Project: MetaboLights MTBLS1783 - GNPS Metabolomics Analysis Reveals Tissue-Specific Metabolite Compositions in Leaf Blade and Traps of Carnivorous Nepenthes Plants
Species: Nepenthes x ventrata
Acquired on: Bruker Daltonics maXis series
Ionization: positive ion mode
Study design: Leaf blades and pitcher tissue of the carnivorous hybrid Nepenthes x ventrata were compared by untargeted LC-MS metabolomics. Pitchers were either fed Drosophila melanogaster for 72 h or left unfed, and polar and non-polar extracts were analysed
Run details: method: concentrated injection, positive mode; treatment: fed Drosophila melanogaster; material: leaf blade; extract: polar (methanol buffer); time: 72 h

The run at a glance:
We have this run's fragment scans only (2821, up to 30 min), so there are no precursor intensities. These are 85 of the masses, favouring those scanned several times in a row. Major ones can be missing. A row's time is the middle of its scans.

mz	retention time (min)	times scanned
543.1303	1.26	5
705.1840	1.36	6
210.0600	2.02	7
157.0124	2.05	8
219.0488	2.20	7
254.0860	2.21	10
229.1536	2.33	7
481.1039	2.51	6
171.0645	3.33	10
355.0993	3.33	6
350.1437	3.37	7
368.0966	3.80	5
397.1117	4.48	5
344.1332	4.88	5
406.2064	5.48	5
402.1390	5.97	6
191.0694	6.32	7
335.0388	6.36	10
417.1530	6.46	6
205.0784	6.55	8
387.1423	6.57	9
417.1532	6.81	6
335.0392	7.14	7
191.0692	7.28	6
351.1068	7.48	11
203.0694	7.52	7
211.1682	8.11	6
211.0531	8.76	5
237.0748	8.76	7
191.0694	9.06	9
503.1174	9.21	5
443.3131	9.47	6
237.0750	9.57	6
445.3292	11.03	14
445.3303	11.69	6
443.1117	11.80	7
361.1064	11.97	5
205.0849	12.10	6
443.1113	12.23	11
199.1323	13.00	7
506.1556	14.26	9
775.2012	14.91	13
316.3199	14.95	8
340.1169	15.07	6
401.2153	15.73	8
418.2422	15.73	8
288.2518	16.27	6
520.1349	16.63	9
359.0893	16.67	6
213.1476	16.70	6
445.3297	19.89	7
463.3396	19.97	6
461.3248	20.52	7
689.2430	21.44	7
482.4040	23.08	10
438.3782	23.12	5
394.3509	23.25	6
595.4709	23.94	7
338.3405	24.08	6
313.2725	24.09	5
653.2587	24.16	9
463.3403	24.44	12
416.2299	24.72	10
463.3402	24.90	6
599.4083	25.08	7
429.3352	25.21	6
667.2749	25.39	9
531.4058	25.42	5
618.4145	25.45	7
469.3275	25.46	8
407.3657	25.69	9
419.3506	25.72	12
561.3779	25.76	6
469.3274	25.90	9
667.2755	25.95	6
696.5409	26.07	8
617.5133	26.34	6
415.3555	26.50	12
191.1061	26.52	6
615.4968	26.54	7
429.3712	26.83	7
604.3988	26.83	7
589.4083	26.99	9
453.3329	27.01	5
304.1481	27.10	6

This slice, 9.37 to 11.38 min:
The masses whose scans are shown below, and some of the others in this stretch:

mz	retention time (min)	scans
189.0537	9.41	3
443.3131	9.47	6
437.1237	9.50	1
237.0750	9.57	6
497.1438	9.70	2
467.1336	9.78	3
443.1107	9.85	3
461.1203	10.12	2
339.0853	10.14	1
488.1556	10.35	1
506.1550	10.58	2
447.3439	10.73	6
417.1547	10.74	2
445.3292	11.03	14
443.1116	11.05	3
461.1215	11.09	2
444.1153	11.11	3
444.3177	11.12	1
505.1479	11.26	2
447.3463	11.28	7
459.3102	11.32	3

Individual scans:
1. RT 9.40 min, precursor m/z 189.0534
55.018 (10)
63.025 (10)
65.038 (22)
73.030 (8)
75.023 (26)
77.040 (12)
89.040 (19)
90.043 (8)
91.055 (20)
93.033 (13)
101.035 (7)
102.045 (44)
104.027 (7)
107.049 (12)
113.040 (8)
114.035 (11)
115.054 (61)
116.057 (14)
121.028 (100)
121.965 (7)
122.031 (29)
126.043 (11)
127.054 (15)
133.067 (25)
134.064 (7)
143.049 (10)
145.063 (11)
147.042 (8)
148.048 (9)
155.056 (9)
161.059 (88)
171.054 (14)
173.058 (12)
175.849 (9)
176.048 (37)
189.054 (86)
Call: Tentatively Plumbagin, CC1=CC(=O)c2c(O)cccc2C1=O or a related isomer (C11H8O3, [M+H]+). (p = 0.52).
Ranked candidates for C11H8O3 [M+H]+: Plumbagin, CC1=CC(=O)c2c(O)cccc2C1=O (0.32); Isoplumbagin, CC1=CC(=O)c2cccc(O)c2C1=O (0.07); something else (0.61)
Annotated peaks: 55.018: C3H3O+; 65.038: C5H5+; 93.033: C6H5O+ (C5H4O2 lost); 102.045: C8H6+•; 107.049: C7H7O+ (C4H2O2 lost); 115.054: C9H7+ (C2H2O3 lost); 121.028: C7H5O2+ (C4H4O lost); 127.054: C10H7+ (CH2O3 lost); 143.049: C10H7O+ (CH2O2 lost); 145.063: C10H9O+ (CO2 lost); 161.059: C10H9O2+ (CO lost); 189.054: C11H9O3+ (precursor)

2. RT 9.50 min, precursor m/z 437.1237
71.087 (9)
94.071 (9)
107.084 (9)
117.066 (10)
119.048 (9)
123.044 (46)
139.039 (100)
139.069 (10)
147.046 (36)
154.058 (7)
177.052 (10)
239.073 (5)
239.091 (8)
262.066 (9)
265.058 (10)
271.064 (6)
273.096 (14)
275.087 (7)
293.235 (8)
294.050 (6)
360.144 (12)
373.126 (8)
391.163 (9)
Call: Ion C24H21O8+, likely [M+H]+ of C24H20O8; structure open. A better scan would help confirm this. (p = 0.74).
Annotated peaks: 107.084: C8H11+; 119.048: C8H7O+; 123.044: C7H7O2+; 139.039: C7H7O3+; 239.091: C12H15O5+

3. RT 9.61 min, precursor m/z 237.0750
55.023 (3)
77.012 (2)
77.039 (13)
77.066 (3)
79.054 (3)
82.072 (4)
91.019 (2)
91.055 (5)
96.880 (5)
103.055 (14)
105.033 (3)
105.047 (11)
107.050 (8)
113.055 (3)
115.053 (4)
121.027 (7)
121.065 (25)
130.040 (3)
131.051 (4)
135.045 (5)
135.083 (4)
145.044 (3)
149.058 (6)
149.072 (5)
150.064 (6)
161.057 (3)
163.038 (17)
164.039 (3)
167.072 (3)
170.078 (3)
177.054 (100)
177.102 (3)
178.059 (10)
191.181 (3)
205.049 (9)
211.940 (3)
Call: Ion C12H13O5+, likely [M+H]+ of C12H12O5; structure open. A better scan would help confirm this. (p = 0.91).
Annotated peaks: 77.039: C6H5+; 103.055: C8H7+; 121.027: C7H5O2+; 121.065: C8H9O+; 163.038: C9H7O3+ (C3H6O2 lost); 177.054: C10H9O3+ (C2H4O2 lost); 205.049: C11H9O4+ (CH4O lost)

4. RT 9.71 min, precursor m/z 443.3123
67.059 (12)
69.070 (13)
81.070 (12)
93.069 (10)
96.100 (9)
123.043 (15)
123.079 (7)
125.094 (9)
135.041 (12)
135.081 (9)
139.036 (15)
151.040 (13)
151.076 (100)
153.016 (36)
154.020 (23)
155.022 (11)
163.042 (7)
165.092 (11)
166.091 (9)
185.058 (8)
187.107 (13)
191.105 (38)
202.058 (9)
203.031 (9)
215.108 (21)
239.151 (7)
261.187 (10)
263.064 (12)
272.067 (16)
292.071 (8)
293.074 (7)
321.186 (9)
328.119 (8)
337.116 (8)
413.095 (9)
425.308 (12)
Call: Tentative composition C28H43O4+. A better scan would help confirm this.

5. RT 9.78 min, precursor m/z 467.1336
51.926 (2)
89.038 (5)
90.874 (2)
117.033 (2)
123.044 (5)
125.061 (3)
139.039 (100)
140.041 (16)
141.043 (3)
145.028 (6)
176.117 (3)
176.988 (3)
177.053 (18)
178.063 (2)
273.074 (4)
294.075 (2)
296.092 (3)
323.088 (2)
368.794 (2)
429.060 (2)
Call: Tentative composition C25H23O9+. A better scan would help confirm this. (p = 0.75).
Annotated peaks: 89.038: C7H5+; 123.044: C7H7O2+; 139.039: C7H7O3+; 145.028: C9H5O2+

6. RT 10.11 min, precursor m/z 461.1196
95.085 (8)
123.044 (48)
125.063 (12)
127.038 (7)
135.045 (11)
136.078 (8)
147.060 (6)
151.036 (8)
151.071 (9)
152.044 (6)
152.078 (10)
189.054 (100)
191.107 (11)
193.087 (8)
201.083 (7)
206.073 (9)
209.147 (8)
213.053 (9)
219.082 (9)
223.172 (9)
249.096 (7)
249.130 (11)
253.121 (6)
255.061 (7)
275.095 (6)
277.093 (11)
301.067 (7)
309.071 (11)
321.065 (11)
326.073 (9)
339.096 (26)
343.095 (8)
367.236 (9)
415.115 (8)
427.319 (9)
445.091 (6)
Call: Fragments with one fitting formula: 123.044 C7H7O2+, 95.085 C7H11+. No confident formula. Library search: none.

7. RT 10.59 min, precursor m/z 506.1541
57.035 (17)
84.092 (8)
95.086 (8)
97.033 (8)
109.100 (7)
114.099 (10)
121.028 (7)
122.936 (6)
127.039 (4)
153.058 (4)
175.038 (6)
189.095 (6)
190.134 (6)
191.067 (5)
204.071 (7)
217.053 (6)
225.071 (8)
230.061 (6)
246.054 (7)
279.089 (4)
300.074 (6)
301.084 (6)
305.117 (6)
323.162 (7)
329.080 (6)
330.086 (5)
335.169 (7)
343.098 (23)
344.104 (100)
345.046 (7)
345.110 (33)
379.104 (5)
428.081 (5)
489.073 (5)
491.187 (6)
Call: Mass differences fit C6H10O5 to 344.104. Fragments with one fitting formula: 109.100 C8H13+, 95.086 C7H11+. No confident formula. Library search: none.

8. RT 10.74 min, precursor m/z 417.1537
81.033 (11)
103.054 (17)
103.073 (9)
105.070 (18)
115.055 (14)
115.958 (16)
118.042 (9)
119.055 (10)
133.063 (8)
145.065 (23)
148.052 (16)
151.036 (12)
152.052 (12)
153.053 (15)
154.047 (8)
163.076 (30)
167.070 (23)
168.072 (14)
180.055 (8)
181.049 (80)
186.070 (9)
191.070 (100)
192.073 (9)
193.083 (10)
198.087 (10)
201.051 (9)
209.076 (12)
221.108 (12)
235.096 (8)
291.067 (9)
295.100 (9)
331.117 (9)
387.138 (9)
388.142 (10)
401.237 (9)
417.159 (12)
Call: Tentative composition C22H25O8+. (p = 0.60).
Annotated peaks: 81.033: C5H5O+; 103.054: C8H7+; 105.070: C8H9+; 145.065: C10H9O+; 148.052: C9H8O2+•; 167.070: C9H11O3+; 181.049: C9H9O4+; 191.070: C11H11O3+; 235.096: C13H15O4+; 331.117: C18H19O6+ (C4H6O2 lost)

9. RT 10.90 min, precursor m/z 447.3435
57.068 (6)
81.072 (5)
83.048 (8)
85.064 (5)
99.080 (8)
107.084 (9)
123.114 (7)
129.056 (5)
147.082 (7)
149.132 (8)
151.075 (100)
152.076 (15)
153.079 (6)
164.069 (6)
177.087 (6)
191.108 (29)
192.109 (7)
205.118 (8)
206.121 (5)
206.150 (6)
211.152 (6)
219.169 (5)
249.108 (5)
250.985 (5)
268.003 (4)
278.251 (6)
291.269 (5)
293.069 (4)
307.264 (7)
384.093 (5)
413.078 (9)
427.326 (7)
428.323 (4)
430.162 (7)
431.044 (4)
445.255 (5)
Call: Ion C28H47O4+, likely [M+H]+ of C28H46O4; structure open. A better scan would help confirm this. (p = 0.77).
Ranked candidates for C28H46O4 [M+H]+: 13'-Carboxy-gamma-tocopherol, Cc1c(O)cc2c(c1C)OC(C)(CCCC(C)CCCC(C)CCCC(C)C(=O)O)CC2 (0.16); something else (0.84)
Annotated peaks: 83.048: C5H7O+; 85.064: C5H9O+; 99.080: C6H11O+; 149.132: C11H17+; 151.075: C9H11O2+

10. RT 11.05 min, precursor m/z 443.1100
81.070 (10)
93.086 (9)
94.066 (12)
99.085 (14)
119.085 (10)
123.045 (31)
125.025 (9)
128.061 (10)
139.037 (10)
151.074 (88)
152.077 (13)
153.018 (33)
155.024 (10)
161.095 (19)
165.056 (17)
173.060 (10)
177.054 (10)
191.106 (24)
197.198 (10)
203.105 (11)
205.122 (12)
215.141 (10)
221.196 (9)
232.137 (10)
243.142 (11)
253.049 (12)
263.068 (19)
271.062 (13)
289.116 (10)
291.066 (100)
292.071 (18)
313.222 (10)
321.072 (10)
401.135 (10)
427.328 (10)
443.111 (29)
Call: Fragments with one fitting formula: 119.085 C9H11+, 81.070 C6H9+. No confident formula. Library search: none.

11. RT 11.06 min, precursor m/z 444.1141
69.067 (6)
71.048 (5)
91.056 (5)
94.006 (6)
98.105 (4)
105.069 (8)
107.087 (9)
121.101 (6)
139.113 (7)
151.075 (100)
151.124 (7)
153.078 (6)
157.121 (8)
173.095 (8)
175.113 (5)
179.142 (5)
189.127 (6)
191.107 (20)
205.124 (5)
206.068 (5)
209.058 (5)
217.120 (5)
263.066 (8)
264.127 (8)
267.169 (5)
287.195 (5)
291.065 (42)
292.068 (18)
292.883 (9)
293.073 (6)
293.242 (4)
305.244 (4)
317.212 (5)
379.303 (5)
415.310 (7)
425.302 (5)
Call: Fragments with one fitting formula: 121.101 C9H13+, 105.069 C8H9+. No confident formula. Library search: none.

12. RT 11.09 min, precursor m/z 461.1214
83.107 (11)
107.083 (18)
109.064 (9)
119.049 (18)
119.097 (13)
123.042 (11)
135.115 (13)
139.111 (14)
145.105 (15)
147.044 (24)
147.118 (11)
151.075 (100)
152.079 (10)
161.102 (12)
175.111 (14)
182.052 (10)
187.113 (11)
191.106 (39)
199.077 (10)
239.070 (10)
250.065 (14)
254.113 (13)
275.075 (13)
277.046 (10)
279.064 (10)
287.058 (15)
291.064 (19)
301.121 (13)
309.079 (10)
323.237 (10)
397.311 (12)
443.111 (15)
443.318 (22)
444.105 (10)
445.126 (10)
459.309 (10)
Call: Tentative composition C26H21O8+.

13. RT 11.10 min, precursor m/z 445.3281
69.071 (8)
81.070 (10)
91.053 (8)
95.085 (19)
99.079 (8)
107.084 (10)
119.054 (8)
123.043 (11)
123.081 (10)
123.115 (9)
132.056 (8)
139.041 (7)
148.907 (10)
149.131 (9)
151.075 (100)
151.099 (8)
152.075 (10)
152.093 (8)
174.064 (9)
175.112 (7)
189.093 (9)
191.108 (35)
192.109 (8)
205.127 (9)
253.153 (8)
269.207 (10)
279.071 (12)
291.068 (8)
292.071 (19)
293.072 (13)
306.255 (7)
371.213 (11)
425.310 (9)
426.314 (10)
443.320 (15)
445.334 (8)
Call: Tentative composition C28H45O4+. A better scan would help confirm this. (p = 0.82).
Annotated peaks: 81.070: C6H9+; 95.085: C7H11+; 123.043: C7H7O2+; 149.131: C11H17+; 151.075: C9H11O2+; 175.112: C12H15O+; 426.314: C28H42O3+•; 445.334: C28H45O4+ (precursor)

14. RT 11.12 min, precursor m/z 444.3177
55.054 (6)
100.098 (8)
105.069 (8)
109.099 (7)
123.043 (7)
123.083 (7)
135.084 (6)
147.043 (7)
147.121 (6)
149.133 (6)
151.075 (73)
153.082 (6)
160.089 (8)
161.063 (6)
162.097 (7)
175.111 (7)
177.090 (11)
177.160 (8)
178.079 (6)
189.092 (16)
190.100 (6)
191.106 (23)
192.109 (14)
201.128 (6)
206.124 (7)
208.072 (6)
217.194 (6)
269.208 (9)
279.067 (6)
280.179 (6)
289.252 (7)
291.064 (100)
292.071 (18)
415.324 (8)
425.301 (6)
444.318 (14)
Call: Tentative composition C28H43O4+. What was isolated is the M+1 isotope of that ion.

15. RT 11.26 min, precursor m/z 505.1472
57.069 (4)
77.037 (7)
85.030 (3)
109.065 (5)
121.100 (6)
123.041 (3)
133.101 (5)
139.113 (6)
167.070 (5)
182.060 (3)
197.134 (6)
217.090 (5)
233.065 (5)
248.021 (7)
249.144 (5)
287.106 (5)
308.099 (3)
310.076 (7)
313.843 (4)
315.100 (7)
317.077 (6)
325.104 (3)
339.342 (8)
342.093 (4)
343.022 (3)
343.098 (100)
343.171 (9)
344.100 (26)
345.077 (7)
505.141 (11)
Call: Fragments with one fitting formula: 133.101 C10H13+, 109.065 C7H9O+. Formula candidates: C20H29N2O11S+, score 0.27. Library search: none.

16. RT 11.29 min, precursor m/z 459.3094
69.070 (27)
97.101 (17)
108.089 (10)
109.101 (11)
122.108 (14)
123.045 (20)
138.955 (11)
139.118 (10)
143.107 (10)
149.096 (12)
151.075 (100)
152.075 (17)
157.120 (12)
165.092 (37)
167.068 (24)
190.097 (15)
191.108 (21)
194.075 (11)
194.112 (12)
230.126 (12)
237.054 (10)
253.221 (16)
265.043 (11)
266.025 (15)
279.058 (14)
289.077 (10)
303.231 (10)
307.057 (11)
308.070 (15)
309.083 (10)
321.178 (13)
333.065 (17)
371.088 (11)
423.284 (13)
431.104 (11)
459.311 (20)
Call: Tentative composition C28H43O5+.

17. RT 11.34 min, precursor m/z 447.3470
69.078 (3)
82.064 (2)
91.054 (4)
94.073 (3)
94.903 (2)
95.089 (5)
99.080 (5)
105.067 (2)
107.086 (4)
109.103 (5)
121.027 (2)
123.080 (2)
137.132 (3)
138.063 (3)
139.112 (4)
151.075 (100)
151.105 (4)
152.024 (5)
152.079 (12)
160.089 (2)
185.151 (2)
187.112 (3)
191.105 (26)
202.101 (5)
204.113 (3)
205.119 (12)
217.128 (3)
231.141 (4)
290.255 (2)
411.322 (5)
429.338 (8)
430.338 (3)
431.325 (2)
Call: Ion C28H47O4+, likely [M+H]+ of C28H46O4; structure open. A better scan would help confirm this. (p = 0.74).
Ranked candidates for C28H46O4 [M+H]+: 13'-Carboxy-gamma-tocopherol, Cc1c(O)cc2c(c1C)OC(C)(CCCC(C)CCCC(C)CCCC(C)C(=O)O)CC2 (0.13); something else (0.87)
Annotated peaks: 91.054: C7H7+; 99.080: C6H11O+; 139.112: C9H15O+; 151.075: C9H11O2+; 191.105: C12H15O2+

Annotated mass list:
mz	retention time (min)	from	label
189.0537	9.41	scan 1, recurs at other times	tentatively Plumbagin or an isomer, C11H8O3 [M+H]+ (perhaps background, or a peak's tail)
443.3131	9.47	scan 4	tentatively C28H43O4+
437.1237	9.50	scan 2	probably C24H20O8 [M+H]+
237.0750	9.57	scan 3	probably C12H12O5 [M+H]+
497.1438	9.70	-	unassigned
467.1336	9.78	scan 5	tentatively C25H23O9+
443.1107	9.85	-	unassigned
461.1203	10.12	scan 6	unassigned
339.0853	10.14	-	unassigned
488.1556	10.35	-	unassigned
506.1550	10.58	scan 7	unassigned
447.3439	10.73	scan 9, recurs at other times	probably C28H46O4 [M+H]+ (perhaps background, or a peak's tail)
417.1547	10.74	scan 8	tentatively C22H25O8+
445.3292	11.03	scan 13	tentatively C28H45O4+
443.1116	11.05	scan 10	unassigned
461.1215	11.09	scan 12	tentatively C26H21O8+
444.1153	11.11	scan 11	unassigned
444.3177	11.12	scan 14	perhaps an isotope peak of C28H43O4+
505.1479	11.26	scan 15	unassigned
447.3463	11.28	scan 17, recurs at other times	probably C28H46O4 [M+H]+ (perhaps background, or a peak's tail)
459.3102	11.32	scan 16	tentatively C28H43O5+